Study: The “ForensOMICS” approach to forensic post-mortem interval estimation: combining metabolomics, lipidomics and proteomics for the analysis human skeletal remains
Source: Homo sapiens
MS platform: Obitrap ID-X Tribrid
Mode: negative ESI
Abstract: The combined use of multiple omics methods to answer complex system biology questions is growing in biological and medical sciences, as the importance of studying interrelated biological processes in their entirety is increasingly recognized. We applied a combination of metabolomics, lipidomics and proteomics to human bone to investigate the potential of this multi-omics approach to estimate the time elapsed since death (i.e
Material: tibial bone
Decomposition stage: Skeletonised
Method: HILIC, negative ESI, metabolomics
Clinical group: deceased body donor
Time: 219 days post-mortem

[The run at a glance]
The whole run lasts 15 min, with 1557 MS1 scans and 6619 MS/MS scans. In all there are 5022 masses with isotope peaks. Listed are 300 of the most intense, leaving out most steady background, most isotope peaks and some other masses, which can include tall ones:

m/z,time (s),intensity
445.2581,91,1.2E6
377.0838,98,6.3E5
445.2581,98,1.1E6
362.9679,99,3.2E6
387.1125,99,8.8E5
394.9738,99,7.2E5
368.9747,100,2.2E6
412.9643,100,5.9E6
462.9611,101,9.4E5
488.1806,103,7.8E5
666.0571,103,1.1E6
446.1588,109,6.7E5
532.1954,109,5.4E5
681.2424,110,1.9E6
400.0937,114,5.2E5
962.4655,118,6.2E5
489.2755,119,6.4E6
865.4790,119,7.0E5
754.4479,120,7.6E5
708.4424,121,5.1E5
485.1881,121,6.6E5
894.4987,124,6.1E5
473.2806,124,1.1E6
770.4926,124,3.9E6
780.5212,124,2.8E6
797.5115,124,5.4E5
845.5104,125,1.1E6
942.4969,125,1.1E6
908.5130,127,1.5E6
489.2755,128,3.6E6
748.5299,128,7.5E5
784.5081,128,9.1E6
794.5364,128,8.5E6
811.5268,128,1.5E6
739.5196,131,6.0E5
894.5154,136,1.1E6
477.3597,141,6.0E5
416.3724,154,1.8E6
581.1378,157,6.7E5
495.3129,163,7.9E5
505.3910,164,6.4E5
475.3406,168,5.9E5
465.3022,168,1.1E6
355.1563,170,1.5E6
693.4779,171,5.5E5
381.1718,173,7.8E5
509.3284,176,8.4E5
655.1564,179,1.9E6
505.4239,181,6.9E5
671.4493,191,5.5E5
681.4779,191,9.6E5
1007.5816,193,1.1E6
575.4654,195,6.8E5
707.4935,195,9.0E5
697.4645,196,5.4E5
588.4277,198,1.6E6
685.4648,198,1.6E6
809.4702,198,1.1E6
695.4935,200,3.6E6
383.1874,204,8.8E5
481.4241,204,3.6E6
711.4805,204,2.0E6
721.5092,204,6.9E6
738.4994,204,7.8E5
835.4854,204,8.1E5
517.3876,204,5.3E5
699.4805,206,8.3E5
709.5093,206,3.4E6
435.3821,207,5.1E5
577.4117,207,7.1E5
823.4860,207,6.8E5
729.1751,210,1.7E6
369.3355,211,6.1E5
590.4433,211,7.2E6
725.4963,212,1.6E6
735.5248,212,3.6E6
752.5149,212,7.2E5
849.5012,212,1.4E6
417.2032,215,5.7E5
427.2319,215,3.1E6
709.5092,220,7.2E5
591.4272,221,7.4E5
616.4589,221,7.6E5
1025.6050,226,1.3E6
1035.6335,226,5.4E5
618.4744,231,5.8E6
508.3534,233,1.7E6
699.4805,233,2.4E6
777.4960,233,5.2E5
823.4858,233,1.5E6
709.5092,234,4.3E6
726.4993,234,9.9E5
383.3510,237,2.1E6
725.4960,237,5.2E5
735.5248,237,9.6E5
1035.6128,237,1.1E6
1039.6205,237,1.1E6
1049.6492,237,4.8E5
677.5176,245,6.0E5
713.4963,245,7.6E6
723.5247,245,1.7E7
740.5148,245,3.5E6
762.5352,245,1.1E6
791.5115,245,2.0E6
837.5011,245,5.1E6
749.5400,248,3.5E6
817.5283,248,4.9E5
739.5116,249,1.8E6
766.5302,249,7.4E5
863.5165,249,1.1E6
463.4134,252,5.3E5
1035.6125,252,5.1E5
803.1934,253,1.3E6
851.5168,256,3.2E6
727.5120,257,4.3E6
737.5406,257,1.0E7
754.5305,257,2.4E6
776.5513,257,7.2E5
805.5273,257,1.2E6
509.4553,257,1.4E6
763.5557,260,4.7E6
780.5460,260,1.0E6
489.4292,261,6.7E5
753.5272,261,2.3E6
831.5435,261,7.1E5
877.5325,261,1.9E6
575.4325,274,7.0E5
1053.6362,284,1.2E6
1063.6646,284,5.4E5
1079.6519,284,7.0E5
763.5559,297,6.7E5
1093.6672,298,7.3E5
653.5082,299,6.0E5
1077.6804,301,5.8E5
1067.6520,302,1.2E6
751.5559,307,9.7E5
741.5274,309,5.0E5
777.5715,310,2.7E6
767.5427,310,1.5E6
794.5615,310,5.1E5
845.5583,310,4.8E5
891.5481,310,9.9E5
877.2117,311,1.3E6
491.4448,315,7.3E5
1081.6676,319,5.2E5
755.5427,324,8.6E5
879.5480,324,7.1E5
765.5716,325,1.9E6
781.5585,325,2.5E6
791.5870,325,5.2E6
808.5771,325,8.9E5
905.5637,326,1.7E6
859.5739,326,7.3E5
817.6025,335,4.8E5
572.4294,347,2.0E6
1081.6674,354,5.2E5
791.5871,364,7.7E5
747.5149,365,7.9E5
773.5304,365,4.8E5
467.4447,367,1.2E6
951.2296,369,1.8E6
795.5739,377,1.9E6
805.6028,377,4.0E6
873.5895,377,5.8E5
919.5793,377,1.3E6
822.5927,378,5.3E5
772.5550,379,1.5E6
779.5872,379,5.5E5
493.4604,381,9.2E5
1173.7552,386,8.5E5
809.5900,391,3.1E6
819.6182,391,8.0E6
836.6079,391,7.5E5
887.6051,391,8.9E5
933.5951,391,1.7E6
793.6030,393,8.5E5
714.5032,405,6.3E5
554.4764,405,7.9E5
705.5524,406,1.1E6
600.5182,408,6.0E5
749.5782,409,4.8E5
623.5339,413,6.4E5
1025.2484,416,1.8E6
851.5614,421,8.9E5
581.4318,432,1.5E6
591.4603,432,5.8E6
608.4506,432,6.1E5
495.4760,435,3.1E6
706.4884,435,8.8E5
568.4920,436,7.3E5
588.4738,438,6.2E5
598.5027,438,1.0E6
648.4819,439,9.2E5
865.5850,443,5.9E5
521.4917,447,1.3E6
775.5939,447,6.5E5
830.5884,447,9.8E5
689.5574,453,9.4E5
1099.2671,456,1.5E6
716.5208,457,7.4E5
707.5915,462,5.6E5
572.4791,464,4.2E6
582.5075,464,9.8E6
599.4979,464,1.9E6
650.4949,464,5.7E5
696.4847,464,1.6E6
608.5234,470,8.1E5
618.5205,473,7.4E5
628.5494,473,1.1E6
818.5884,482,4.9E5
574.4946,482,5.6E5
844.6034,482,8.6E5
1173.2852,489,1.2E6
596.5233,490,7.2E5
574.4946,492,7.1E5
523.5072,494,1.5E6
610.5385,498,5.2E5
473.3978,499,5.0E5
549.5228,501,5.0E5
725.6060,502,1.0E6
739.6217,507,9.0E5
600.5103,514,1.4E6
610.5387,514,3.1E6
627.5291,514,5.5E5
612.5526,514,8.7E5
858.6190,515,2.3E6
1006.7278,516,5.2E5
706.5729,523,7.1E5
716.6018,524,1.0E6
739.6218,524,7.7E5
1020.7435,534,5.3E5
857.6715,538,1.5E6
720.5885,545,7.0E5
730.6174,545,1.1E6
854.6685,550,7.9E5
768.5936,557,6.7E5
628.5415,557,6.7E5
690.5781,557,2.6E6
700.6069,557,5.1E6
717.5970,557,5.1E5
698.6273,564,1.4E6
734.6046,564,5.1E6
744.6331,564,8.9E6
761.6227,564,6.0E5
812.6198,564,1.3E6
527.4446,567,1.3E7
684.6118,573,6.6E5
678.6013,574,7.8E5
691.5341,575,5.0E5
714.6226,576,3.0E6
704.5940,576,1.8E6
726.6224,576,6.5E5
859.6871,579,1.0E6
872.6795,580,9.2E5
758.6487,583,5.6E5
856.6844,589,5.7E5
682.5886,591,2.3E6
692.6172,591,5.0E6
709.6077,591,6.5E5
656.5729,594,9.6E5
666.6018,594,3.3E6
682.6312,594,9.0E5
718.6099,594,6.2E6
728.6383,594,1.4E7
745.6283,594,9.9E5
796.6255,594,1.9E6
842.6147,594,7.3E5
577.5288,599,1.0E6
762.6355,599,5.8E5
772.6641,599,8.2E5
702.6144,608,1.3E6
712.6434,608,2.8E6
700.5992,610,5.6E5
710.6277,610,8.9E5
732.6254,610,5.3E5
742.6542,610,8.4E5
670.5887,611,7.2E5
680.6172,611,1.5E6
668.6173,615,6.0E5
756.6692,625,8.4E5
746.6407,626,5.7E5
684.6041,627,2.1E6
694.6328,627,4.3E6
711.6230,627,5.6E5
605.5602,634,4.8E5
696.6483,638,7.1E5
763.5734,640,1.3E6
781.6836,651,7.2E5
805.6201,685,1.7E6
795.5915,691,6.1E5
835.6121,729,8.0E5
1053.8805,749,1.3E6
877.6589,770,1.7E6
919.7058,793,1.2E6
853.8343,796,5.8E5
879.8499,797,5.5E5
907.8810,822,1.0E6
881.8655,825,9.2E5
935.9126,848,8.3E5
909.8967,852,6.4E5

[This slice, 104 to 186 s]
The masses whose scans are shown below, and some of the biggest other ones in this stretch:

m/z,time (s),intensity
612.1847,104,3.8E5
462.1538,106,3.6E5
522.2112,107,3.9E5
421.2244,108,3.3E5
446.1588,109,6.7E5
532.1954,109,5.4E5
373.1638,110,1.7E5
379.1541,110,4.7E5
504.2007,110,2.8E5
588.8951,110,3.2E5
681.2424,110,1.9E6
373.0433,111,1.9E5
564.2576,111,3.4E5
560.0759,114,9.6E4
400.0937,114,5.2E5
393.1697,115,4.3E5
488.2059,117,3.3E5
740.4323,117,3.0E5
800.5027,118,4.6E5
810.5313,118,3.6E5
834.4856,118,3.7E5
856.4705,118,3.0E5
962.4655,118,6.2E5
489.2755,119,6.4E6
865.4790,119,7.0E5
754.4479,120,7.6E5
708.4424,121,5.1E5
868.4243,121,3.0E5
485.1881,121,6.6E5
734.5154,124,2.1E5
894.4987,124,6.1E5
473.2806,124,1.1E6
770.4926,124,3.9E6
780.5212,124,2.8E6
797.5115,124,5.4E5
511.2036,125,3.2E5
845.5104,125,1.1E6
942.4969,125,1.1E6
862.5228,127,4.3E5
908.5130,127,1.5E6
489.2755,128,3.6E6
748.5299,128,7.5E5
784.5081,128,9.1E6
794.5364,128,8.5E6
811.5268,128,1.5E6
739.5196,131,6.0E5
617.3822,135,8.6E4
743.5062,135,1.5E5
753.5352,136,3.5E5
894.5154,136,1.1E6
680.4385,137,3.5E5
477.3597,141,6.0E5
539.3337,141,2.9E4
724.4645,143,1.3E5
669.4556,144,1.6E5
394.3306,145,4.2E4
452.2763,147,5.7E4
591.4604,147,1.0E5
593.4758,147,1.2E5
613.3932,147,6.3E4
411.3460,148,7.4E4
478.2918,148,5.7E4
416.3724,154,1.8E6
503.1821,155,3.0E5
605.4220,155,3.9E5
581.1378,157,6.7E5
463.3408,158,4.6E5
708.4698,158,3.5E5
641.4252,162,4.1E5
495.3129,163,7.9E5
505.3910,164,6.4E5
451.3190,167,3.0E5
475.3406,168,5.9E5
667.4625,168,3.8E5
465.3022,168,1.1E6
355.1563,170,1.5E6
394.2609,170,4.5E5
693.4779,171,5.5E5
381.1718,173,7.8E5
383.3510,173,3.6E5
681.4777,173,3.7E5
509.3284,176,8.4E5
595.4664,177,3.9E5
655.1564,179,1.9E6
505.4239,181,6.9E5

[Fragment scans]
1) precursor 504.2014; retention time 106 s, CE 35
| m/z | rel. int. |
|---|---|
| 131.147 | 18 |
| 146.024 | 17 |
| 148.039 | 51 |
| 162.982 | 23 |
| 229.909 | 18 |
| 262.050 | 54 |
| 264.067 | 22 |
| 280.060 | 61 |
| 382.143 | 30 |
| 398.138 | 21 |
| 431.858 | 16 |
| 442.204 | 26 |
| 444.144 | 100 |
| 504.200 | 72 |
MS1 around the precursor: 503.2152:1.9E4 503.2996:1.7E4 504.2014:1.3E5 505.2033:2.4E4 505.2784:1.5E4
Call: Formula candidates: C29H30NO7-, score 0.57. Top candidate: [M-H]- of C29H31NO7. Under C29H30NO7-: fragments: 444.144 C26H22NO6-, 442.204 C28H28NO4-, 398.138 C25H20NO4-, 382.143 C25H20NO3-, 280.060 C16H10NO4-, 264.067 C16H10NO3-, 148.039 C8H6NO2-.

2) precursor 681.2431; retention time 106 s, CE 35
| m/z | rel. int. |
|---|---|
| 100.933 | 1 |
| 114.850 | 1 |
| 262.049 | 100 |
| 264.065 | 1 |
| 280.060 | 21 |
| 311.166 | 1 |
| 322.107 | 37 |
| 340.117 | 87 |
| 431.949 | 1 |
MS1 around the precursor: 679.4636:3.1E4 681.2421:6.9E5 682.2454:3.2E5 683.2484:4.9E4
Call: The ion at 340.117 would be the monomer if this is a proton-bound dimer. Formula candidates: C32H41O16-, score 0.08; C38H37N2O10-, score 0.08.

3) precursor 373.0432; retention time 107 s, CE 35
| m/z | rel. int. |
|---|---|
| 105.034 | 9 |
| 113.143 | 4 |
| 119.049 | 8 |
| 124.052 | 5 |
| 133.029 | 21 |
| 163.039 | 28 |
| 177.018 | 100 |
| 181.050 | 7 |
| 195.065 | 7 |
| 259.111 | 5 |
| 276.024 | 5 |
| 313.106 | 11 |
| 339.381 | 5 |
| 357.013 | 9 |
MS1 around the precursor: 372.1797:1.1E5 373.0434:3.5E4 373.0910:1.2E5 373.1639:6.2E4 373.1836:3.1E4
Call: Formula candidates: C14H14ClN2O8-, score 0.13. The spectrum may be mixed.

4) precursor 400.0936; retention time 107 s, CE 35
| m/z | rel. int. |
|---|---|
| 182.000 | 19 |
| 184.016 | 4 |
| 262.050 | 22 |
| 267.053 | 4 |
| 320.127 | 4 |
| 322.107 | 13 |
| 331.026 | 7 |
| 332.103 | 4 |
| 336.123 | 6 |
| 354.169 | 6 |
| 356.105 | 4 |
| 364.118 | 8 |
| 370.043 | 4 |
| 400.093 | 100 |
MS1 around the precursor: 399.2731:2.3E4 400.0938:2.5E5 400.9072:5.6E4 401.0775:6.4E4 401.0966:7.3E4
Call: Tentative composition C21H19ClNO5-.
Fragment ions: m/z 182.000 C8H5ClNO2-; m/z 184.016 C8H7ClNO2-; m/z 320.127 C20H18NO3- (CHClO2 lost); m/z 322.107 C19H16NO4- (C2H3ClO lost); m/z 336.123 C20H18NO4- (CHClO lost); m/z 356.105 C20H19ClNO3- (CO2 lost); m/z 364.118 C21H18NO5- (HCl lost); m/z 400.093 C21H19ClNO5- precursor

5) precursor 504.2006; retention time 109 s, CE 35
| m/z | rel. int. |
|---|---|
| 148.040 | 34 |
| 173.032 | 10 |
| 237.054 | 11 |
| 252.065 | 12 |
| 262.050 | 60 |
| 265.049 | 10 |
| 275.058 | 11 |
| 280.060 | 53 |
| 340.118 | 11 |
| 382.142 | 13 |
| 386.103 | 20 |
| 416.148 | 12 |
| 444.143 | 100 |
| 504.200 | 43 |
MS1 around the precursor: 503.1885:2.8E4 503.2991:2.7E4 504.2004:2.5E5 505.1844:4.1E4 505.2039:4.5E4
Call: Formula candidates: C29H30NO7-, score 0.41.

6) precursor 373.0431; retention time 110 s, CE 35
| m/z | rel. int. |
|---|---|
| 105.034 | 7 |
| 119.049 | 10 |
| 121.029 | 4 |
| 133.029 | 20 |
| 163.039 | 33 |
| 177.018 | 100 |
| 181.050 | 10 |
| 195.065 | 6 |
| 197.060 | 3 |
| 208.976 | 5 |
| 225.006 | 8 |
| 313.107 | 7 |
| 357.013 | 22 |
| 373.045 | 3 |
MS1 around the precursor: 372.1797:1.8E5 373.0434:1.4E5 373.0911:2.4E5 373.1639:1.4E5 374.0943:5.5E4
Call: Formula candidates: C16H13N4O3S2-, score 0.28. The spectrum may be mixed.

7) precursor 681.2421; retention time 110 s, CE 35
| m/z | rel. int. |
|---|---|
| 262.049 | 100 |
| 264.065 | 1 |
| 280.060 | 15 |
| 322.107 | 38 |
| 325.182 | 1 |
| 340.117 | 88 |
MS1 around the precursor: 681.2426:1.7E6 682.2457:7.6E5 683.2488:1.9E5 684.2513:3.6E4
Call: The ion at 340.117 would be the monomer if this is a proton-bound dimer. Formula candidates: C32H41O16-, score 0.13.

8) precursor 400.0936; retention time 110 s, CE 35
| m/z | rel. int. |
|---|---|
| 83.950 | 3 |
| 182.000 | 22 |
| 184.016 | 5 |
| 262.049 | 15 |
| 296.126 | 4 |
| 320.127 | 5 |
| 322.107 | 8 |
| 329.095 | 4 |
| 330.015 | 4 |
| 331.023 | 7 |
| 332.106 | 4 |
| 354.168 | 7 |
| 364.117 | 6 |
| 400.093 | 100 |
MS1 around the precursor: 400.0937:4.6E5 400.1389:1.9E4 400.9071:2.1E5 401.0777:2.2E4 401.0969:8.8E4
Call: Tentative composition C21H19ClNO5-.
Fragment ions: m/z 182.000 C8H5ClNO2-; m/z 184.016 C8H7ClNO2-; m/z 296.126 C18H18NO3- (C3HClO2 lost); m/z 320.127 C20H18NO3- (CHClO2 lost); m/z 322.107 C19H16NO4- (C2H3ClO lost); m/z 329.095 C19H18ClO3- (C2HNO2 lost); m/z 330.015 C16H9ClNO5- (C5H10 lost); m/z 364.117 C21H18NO5- (HCl lost); m/z 400.093 C21H19ClNO5- precursor

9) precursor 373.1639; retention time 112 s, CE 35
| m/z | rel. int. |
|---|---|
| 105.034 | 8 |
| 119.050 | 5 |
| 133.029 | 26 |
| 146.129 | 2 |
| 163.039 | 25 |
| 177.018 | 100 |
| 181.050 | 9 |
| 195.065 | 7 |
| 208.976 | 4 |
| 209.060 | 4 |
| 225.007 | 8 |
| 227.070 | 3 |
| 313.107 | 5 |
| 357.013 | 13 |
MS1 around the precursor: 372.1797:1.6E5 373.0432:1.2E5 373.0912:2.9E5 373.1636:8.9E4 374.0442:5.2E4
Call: Formula candidates: C21H25O6-, score 0.78. Top candidate: [M-H]- of C21H26O6. Under C21H25O6-: fragments: 313.107 C18H17O5-, 209.060 C14H9O2-, 195.065 C10H11O4-, 181.050 C9H9O4-, 177.018 C9H5O4-, 163.039 C9H7O3-, 133.029 C8H5O2-, 119.050 C8H7O-, 105.034 C7H5O-. The spectrum may be mixed.

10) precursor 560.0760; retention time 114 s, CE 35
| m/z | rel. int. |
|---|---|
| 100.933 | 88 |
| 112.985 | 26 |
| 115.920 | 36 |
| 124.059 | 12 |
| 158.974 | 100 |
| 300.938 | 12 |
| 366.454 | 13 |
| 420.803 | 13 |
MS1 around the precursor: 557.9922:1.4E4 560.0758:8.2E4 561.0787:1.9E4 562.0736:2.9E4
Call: Likely inorganic or metal-containing ion.

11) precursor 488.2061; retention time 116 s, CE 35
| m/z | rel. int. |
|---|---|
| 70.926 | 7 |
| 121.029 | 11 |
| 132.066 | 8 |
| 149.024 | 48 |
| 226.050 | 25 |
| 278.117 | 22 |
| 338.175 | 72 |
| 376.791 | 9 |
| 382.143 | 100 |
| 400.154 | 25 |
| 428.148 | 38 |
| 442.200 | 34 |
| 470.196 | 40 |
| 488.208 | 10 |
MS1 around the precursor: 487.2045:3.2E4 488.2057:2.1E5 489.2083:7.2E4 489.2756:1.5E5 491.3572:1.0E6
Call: Precursor loses H2O to 470.196, CH2O2 to 442.200. Formula candidates: C29H30NO6-, score 0.71; C21H34N3O8S-, score 0.16. Under C29H30NO6-: fragment formulas: 470.196 C29H28NO5-, 442.200 C28H28NO4-, 428.148 C26H22NO5-, 400.154 C25H22NO4-, 382.143 C25H20NO3-, 338.175 C21H24NO3-, 278.117 C18H16NO2-, 226.050 C13H8NO3-, 149.024 C8H5O3-, 132.066 C5H10NO3-, 121.029 C7H5O2-.

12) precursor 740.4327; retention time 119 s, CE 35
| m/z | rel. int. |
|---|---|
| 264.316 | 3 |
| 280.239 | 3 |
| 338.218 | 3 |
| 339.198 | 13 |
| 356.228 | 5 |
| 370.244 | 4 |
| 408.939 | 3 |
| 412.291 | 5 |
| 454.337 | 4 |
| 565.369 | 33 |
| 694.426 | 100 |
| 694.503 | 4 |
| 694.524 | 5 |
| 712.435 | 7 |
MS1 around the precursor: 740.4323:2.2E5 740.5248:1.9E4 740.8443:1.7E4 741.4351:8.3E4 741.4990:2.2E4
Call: Precursor loses CH2O2 to 694.426. Formula candidates: C37H62N3O12-, score 0.13; C42H62NO10-, score 0.13.

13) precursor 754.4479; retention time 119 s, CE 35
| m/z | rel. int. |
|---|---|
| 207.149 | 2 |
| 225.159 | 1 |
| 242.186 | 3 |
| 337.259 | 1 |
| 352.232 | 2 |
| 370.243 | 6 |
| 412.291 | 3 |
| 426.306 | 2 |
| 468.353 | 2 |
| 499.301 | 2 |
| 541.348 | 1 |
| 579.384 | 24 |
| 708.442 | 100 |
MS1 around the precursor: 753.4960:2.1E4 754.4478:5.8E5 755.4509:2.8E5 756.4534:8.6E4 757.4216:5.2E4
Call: Precursor loses CH2O2 to 708.442. Formula candidates: C38H64N3O12-, score 0.22; C43H64NO10-, score 0.12.

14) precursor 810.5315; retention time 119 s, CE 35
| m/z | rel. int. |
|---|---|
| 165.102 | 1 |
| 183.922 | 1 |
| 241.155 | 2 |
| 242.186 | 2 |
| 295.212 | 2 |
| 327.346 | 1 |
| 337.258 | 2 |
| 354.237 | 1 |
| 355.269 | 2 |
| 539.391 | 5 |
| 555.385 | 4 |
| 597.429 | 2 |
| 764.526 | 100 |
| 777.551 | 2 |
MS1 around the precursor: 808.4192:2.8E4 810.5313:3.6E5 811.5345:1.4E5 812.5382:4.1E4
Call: Tentative composition C40H72N7O10-.
Fragment ions: m/z 764.526 C39H70N7O8- (CH2O2 lost)

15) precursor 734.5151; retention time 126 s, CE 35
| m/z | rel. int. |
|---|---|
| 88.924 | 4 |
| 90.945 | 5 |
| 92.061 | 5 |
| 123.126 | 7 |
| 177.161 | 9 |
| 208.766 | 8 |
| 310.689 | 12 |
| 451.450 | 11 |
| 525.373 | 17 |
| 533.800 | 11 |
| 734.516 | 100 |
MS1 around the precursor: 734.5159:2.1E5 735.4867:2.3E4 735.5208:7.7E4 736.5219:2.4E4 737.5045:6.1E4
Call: The ion is C38H68N7O7-. This ion alone may not settle the call.

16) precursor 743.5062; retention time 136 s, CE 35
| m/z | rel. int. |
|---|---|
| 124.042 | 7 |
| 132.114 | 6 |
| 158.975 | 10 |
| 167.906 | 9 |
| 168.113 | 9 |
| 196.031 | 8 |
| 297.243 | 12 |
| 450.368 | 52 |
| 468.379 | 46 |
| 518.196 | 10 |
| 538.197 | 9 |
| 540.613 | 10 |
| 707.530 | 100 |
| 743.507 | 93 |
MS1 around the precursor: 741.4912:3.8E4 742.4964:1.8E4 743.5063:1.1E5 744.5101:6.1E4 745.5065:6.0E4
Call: Precursor loses HCl to 707.530.

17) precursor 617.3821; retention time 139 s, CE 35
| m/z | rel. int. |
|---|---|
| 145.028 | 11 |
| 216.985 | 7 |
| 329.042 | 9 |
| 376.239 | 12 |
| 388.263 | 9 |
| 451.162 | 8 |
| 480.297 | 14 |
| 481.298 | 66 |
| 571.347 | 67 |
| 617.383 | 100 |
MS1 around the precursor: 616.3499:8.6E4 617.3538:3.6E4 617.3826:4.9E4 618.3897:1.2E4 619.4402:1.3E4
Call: The ion is C33H58ClO8-. This ion alone may not settle the call.

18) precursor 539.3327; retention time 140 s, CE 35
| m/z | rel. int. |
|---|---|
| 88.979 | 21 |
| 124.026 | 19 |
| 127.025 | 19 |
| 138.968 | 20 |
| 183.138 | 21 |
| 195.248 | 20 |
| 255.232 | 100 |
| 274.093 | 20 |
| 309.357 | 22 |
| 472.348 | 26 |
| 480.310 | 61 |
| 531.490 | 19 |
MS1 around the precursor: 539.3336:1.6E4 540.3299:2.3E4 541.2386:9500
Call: The ion is C31H48NaO6-. This ion alone may not settle the call. Some main peaks are unassigned, so the spectrum may be mixed.

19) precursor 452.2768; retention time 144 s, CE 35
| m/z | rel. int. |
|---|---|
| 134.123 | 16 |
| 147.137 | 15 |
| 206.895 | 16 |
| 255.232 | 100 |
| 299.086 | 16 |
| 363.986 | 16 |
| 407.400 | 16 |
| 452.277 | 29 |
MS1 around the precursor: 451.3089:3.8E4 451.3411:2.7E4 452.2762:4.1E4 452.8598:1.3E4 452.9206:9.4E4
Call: Tentative composition C21H43NO7P-. The spectrum may be mixed.
Fragment ions: m/z 255.232 C16H31O2- (C5H12NO5P lost); m/z 452.277 C21H43NO7P- precursor

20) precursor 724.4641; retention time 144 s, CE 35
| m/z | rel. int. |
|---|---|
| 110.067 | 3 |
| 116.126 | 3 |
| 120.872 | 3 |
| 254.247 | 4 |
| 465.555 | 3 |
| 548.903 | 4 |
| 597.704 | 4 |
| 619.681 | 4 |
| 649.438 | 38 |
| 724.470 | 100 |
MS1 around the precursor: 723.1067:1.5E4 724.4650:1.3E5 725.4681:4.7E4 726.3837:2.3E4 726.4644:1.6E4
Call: Formula candidates: C39H66NO11-, score 0.12.

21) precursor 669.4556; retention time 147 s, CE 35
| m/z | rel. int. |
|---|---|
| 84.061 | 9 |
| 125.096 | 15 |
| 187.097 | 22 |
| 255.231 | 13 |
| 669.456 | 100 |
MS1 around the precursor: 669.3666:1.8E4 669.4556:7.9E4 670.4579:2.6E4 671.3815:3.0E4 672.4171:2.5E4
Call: Tentative composition C37H65O10-.
Fragment ions: m/z 125.096 C8H13O-; m/z 187.097 C9H15O4-; m/z 255.231 C16H31O2-; m/z 669.456 C37H65O10- precursor

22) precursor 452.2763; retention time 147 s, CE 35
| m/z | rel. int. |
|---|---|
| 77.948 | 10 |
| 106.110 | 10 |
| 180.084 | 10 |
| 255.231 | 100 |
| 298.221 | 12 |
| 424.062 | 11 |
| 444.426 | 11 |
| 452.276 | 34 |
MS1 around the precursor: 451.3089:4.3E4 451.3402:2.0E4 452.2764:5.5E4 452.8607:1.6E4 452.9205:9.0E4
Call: A weak lead: LPE 16:0, C21H44NO7P, [M-H]-. The spectrum may be mixed.
Fragment ions: m/z 255.231 C16H31O2- (C5H12NO5P lost); m/z 452.276 C21H43NO7P- precursor

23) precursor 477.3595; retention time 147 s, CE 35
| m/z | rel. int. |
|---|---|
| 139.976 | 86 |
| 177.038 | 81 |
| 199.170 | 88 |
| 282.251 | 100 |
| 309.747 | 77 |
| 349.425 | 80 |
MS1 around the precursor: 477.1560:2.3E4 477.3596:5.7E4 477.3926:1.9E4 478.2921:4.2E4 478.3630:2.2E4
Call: Tentative composition C29H49O5-. This ion alone may not settle the call. Some main peaks are unassigned, so the spectrum may be mixed.

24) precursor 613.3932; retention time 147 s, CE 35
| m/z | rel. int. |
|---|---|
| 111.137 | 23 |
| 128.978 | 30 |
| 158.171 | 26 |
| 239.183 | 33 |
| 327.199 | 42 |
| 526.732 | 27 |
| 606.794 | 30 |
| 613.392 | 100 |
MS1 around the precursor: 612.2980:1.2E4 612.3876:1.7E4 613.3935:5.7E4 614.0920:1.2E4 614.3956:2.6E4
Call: Tentative composition C33H57O10-. This ion alone may not settle the call.

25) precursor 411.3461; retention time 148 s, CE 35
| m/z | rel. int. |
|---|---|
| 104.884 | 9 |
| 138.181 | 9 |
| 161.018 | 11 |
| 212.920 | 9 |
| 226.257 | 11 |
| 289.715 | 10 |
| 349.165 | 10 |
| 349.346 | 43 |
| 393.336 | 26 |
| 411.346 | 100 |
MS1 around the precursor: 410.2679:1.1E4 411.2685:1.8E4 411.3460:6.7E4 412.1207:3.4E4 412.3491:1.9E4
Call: Tentative composition C25H47O4-.

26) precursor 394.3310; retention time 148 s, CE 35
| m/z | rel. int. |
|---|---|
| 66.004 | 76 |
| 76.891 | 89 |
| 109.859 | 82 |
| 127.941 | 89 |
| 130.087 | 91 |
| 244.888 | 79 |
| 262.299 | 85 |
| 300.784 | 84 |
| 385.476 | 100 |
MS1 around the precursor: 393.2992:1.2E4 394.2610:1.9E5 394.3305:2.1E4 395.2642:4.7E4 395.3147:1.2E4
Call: The ion is C24H44NO3-. A better scan would help confirm this. Some main peaks are unassigned, so the spectrum may be mixed. The spectrum may be mixed.

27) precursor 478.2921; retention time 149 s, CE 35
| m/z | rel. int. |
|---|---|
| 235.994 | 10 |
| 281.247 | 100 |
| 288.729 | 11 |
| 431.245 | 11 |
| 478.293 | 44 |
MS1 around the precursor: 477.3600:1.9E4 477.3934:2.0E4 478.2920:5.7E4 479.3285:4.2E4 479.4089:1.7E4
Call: C23H45NO7P-; most likely C23H46NO7P as [M-H]-. No structure assigned.
Fragment ions: m/z 281.247 C18H33O2- (C5H12NO5P lost); m/z 478.293 C23H45NO7P- precursor

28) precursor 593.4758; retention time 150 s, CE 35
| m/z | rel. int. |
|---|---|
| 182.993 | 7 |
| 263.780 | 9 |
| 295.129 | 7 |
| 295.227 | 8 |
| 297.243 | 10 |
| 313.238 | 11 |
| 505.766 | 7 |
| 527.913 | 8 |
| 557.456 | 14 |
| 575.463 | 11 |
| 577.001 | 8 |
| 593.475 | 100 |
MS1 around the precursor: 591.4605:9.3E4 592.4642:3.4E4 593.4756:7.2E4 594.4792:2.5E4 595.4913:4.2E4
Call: Tentative composition C36H65O6-.
Fragment ions: m/z 295.227 C18H31O3-; m/z 297.243 C18H33O3-; m/z 313.238 C18H33O4-; m/z 557.456 C36H61O4- (2 H2O lost); m/z 575.463 C36H63O5- (H2O lost); m/z 593.475 C36H65O6- precursor

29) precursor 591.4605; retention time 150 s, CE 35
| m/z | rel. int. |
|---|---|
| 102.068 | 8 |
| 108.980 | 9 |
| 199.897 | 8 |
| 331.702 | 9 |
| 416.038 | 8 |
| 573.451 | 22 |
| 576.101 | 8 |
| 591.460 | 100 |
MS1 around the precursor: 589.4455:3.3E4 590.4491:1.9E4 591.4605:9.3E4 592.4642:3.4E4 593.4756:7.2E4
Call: The ion is C36H63O6-. A better scan would help confirm this.

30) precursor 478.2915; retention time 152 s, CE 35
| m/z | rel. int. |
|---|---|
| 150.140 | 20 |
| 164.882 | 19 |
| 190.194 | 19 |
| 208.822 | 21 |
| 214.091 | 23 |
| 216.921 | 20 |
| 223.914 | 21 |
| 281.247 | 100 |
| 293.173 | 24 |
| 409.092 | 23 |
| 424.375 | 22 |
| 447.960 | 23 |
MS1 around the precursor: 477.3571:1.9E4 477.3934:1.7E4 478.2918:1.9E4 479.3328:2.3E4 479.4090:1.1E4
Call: Formula candidates: C23H45NO7P-, score 0.18.

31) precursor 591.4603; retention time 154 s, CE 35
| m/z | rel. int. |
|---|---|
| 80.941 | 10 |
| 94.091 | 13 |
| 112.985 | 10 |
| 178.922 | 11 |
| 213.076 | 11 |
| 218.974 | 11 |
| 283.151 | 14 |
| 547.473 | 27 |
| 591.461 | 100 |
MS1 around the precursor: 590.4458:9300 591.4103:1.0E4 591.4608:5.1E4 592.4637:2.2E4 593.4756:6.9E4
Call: The ion is C36H63O6-. A better scan would help confirm this.

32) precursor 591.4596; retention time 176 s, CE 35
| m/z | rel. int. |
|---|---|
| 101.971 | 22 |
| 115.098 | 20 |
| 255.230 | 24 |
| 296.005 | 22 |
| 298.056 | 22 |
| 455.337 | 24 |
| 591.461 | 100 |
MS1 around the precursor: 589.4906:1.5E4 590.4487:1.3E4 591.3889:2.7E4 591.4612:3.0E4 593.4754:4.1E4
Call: Tentative composition C36H63O6-. A better scan would help confirm this.

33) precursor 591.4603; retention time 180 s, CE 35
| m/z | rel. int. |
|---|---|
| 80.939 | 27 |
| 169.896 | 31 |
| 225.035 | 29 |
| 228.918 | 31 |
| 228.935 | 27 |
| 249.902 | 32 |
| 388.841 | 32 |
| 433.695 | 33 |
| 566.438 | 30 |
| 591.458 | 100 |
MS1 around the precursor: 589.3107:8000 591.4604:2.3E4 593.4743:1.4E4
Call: The ion is C36H63O6-. A better scan would help confirm this. Some main peaks are unassigned, so the spectrum may be mixed.

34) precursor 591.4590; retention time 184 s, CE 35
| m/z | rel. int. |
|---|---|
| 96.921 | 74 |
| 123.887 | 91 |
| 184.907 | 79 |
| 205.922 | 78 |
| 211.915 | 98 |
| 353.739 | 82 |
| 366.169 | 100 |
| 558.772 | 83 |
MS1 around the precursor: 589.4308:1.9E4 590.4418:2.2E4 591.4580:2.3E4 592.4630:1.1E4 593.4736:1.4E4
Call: Tentative composition C36H63O6-. A better scan would help confirm this. Some main peaks are unassigned, so the spectrum may be mixed.

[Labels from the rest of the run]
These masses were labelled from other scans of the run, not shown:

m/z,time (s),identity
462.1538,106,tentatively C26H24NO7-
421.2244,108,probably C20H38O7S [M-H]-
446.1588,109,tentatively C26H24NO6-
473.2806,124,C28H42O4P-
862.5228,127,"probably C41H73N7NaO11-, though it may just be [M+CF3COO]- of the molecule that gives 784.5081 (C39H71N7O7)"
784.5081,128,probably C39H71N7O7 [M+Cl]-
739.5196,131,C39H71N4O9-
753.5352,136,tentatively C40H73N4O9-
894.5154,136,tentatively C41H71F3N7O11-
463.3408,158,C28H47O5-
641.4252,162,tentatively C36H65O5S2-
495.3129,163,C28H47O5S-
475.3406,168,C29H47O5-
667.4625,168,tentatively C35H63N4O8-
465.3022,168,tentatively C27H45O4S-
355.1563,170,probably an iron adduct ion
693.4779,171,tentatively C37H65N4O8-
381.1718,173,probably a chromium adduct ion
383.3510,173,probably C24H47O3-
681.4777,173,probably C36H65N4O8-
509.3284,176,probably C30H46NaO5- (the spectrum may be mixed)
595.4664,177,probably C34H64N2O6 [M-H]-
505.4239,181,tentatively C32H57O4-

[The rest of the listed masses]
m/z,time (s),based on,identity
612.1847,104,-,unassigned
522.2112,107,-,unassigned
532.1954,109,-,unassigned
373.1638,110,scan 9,unassigned
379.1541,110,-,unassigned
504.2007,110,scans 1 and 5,unassigned
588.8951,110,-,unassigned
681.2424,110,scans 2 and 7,unassigned
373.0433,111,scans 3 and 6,unassigned
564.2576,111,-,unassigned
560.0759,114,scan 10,probably an inorganic or metal-containing ion
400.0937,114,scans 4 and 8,tentatively C21H19ClNO5-
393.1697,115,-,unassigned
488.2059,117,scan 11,unassigned
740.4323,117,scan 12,unassigned
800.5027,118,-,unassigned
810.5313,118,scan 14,tentatively C40H72N7O10-
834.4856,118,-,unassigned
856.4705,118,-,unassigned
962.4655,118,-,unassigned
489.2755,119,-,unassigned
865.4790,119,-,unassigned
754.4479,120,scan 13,unassigned
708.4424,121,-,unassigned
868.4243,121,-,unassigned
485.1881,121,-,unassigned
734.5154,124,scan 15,"probably C38H68N7O7-, which with 780.5212, 770.4926 and 797.5115 fits [M-H]- of C38H69N7O7"
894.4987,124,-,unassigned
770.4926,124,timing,probably [M+Cl]- of the molecule that gives 734.5154 (C38H69N7O7)
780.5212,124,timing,probably [M+HCOO]- of the molecule that gives 734.5154 (C38H69N7O7)
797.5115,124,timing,probably [M+NO3]- of the molecule that gives 734.5154 (C38H69N7O7)
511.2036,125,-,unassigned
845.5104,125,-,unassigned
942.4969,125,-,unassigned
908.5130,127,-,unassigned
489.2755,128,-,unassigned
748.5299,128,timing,probably [M-H]- of the molecule that gives 784.5081 (C39H71N7O7)
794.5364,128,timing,probably [M+HCOO]- of the molecule that gives 784.5081 (C39H71N7O7)
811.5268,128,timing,probably [M+NO3]- of the molecule that gives 784.5081 (C39H71N7O7)
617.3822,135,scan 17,probably C33H58ClO8-
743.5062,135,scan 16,unassigned
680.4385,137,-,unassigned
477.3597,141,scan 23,tentatively C29H49O5- (the spectrum may be mixed)
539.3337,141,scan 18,probably C31H48NaO6- (the spectrum may be mixed)
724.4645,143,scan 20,unassigned
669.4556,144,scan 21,tentatively C37H65O10-
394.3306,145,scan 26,probably C24H44NO3- (the spectrum may be mixed)
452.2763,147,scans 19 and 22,"tentatively LPE 16:0, C21H44NO7P [M-H]- (the spectrum may be mixed)"
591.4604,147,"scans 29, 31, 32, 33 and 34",probably C36H63O6-
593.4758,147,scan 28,tentatively C36H65O6-
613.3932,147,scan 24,tentatively C33H57O10-
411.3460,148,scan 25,tentatively C25H47O4-
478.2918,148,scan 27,probably C23H46NO7P [M-H]-
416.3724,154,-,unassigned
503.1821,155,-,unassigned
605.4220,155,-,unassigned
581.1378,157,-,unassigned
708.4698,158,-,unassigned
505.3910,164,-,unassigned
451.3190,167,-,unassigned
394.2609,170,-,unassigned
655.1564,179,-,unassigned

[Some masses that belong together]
- At 124 s, 4 masses probably come from one molecule, C38H69N7O7: 734.5154 [M-H]-, 780.5212 [M+HCOO]-, 770.4926 [M+Cl]- and 797.5115 [M+NO3]-.
- At 128 s, 4 masses probably come from one molecule, C39H71N7O7: 784.5081 [M+Cl]-, 748.5299 [M-H]-, 794.5364 [M+HCOO]- and 811.5268 [M+NO3]-.